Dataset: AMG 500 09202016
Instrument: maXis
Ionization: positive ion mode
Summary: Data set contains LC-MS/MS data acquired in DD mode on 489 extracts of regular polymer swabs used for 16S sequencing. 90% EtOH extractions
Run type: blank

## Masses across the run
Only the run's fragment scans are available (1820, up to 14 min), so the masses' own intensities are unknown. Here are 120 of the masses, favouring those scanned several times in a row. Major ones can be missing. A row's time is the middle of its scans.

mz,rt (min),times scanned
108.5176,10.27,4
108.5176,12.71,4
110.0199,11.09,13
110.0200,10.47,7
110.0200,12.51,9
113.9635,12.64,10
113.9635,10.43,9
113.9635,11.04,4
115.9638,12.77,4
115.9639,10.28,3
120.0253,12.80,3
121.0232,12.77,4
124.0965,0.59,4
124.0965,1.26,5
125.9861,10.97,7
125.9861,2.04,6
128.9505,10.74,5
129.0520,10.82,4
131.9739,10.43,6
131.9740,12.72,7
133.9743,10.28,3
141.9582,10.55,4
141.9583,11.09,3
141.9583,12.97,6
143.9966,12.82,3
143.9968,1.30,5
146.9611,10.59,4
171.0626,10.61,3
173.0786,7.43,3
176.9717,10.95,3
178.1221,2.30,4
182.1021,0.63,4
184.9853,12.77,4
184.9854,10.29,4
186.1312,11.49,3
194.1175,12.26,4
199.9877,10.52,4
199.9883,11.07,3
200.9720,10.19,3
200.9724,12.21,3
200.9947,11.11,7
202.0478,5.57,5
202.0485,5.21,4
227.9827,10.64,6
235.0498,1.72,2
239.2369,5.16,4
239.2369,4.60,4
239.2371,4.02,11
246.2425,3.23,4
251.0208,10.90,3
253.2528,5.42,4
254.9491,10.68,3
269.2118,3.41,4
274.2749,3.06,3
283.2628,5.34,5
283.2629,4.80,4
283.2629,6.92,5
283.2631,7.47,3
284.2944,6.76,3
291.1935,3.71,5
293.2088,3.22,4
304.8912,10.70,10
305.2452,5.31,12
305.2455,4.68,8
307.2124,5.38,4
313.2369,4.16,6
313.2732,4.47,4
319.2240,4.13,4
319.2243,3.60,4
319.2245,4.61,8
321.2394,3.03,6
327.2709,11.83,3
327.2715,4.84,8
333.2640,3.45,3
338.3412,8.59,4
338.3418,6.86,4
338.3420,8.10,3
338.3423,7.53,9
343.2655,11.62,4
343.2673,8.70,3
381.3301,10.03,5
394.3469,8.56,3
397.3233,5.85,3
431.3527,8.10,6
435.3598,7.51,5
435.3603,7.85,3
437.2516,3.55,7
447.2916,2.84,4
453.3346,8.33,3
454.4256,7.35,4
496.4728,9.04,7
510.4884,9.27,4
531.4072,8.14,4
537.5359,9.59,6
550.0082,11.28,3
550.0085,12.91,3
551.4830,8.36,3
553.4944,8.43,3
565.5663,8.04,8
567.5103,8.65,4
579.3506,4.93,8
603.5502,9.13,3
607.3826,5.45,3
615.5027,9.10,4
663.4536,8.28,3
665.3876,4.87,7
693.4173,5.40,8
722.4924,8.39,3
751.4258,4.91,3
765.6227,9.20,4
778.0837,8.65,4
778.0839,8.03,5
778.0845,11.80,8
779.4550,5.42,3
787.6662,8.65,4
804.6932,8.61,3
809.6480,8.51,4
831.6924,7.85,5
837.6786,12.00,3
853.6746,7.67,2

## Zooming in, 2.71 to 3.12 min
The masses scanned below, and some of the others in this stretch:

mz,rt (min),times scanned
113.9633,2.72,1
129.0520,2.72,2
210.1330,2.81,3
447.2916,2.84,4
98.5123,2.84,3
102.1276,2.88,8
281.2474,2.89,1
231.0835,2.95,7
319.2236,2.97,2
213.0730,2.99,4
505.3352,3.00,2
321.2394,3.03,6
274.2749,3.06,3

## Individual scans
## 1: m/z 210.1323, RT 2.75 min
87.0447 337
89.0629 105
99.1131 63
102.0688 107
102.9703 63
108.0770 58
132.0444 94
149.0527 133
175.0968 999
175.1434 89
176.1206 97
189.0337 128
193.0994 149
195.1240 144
Ion C8H20NO5+, likely [M+NH4]+ of C8H16O5; structure open. This scan alone may not settle the call.
Fragment ions: 87.0447 = C4H7O2+; 175.0968 = C8H15O4+ (loss of H2O + NH3)
Chance of each structure for C8H16O5 [M+NH4]+: 0.14 2-[2-[2-(2-hydroxyethoxy)ethoxy]ethoxy]acetaldehyde, O=CCOCCOCCOCCO; 0.05 1,4,7,10-tetraoxacyclododecan-2-ol, OC1COCCOCCOCCO1; 0.04 2-[2-(2-hydroxyethoxy)ethoxy]ethyl acetate, CC(=O)OCCOCCOCCO; 0.77 not listed

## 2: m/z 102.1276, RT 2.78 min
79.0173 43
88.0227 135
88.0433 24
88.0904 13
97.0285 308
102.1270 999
Best ion formula, uncertain: C6H16N+. This scan alone may not settle the call.

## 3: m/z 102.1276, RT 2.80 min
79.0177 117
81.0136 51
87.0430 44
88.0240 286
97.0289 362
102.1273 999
Best ion formula, uncertain: C6H16N+. This scan alone may not settle the call.

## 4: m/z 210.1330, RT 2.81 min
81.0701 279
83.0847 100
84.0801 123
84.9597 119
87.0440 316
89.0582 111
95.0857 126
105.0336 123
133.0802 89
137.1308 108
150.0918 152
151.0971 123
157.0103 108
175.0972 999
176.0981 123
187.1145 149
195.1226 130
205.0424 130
Ion C8H20NO5+, likely [M+NH4]+ of C8H16O5; structure open. This scan alone may not settle the call.
Fragment ions: 81.0701 = C6H9+; 83.0847 = C6H11+; 87.0440 = C4H7O2+; 95.0857 = C7H11+; 105.0336 = C7H5O+; 151.0971 = C6H15O4+ (loss of C2H5NO); 175.0972 = C8H15O4+ (loss of H2O + NH3)
Chance of each structure for C8H16O5 [M+NH4]+: 0.16 2-(2-hydroxyethoxy)ethyl 4-hydroxybutanoate, O=C(CCCO)OCCOCCO; 0.05 CC(O)CC(=O)OCCOCCO (in silico); 0.79 not listed

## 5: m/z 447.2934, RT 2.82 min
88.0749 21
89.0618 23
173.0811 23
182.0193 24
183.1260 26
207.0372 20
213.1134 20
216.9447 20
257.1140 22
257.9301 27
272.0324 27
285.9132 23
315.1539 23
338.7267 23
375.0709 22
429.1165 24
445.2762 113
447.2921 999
Fragments with one fitting formula: 88.0749 C4H10NO+.

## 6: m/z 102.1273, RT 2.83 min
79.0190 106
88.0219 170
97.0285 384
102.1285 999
Best ion formula, uncertain: C6H16N+. This scan alone may not settle the call.

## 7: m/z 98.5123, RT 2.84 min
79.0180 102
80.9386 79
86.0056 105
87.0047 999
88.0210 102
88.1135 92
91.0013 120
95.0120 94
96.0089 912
Unknown.

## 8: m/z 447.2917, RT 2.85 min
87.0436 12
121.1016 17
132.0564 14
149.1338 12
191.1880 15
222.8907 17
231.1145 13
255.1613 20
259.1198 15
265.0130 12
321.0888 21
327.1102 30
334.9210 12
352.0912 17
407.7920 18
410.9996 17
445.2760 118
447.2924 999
Best ion formula, uncertain: C21H44NaO8+. Another ion of the same compound would help confirm this.

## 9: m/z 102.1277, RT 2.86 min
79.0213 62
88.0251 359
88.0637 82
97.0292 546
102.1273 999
Best ion formula, uncertain: C6H16N+. This scan alone may not settle the call.

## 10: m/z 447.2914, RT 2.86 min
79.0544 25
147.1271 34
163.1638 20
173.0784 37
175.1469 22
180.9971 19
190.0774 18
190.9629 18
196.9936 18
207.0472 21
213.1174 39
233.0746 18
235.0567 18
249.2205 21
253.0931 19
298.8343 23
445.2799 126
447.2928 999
Best ion formula, uncertain: C21H44NaO8+. Another ion of the same compound would help confirm this.

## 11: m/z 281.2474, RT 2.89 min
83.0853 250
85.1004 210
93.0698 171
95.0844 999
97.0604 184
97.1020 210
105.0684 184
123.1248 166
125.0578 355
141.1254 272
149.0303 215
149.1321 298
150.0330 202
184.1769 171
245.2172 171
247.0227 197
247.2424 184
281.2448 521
Fragments with one fitting formula: 149.1321 C11H17+, 97.1020 C7H13+, 93.0698 C7H9+, 85.1004 C6H13+, 83.0853 C6H11+.

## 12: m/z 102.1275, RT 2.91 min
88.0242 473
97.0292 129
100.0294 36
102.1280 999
Best ion formula, uncertain: C6H16N+.

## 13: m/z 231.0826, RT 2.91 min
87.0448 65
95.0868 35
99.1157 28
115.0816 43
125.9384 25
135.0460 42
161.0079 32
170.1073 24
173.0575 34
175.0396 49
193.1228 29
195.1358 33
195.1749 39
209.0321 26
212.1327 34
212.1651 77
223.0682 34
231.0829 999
Unassigned.

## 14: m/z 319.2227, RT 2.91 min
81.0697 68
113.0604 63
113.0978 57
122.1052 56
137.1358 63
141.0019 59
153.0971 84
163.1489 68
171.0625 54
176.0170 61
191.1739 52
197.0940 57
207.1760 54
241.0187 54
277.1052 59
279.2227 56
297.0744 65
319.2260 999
Fragments with one fitting formula: 163.1489 C12H19+, 113.0604 C6H9O2+, 81.0697 C6H9+.

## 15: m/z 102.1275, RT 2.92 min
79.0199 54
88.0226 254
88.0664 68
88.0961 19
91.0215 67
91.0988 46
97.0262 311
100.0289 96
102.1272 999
Best ion formula, uncertain: C6H16N+. This scan alone may not settle the call.

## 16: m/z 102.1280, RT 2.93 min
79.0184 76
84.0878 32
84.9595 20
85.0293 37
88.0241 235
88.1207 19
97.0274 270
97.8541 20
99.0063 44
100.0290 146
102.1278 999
Best ion formula, uncertain: C6H16N+. This scan alone may not settle the call.

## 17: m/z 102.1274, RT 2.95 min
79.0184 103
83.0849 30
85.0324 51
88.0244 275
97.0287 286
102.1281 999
Best ion formula, uncertain: C6H16N+. This scan alone may not settle the call.

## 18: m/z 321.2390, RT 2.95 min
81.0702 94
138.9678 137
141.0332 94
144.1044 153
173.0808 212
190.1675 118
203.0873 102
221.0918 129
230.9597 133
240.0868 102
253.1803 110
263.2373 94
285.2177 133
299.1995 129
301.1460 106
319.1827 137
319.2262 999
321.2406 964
Mass differences fit 2 H2O to 285.2177. Fragments with one fitting formula: 81.0702 C6H9+.

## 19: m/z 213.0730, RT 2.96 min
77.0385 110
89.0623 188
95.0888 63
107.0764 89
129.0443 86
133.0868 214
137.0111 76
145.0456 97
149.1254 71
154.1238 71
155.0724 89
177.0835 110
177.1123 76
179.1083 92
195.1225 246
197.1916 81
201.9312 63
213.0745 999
Fragments with one fitting formula: 129.0443 C8H5N2+, 77.0385 C6H5+.

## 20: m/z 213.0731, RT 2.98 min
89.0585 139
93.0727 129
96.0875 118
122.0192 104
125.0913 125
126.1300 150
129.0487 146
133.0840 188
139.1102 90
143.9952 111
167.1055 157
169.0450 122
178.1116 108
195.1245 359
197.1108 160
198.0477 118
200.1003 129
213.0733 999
Fragments with one fitting formula: 89.0585 C4H9O2+.

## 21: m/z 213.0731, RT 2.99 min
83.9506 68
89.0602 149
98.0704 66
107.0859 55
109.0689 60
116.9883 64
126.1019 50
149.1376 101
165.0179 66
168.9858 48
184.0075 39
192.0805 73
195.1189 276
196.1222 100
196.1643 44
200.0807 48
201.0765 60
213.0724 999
Fragments with one fitting formula: 98.0704 C4H8N3+, 89.0602 C4H9O2+.

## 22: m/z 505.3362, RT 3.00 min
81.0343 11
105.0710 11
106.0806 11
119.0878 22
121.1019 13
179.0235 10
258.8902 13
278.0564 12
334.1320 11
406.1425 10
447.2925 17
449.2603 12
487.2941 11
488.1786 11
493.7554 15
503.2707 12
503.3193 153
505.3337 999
Best ion formula, uncertain: C34H41N4+. This scan alone may not settle the call.

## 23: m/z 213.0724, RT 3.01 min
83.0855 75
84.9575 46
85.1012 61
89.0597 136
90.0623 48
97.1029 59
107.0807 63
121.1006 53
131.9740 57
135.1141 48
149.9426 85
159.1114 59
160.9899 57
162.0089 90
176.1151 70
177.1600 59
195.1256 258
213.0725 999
Fragments with one fitting formula: 107.0807 C3H11N2O2+, 89.0597 C4H9O2+, 85.1012 C6H13+, 83.0855 C6H11+.

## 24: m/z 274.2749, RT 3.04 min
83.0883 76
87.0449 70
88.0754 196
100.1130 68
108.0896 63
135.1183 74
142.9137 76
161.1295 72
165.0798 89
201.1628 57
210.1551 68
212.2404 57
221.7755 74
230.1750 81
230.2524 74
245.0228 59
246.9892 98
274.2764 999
Fragments with one fitting formula: 100.1130 C6H14N+, 88.0754 C4H10NO+.

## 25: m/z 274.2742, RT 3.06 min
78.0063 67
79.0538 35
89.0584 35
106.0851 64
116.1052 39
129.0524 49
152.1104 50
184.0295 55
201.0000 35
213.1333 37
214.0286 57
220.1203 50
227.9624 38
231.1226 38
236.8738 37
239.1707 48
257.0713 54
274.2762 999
Fragments with one fitting formula: 106.0851 C4H12NO2+.

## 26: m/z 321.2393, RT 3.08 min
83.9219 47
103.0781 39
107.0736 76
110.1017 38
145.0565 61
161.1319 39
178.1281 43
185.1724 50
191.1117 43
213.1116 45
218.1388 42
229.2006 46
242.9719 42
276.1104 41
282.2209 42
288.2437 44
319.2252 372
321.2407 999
No confident match or formula.

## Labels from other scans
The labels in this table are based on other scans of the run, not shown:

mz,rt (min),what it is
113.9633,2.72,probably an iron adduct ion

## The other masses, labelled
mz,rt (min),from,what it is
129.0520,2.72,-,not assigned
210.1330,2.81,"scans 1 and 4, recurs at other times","probably C8H16O5 [M+NH4]+ (perhaps background, or a peak's tail)"
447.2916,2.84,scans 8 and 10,tentatively C21H44NaO8+
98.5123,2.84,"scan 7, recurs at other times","not assigned (perhaps background, or a peak's tail)"
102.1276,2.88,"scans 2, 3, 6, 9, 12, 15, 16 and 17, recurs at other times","tentatively C6H16N+ (perhaps background, or a peak's tail)"
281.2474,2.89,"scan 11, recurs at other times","not assigned (perhaps background, or a peak's tail)"
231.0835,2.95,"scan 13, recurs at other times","not assigned (perhaps background, or a peak's tail)"
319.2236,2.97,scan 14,not assigned
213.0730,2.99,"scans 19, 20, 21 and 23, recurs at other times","not assigned (perhaps background, or a peak's tail)"
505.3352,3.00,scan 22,tentatively C34H41N4+
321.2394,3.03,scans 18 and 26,not assigned
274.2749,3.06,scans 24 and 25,not assigned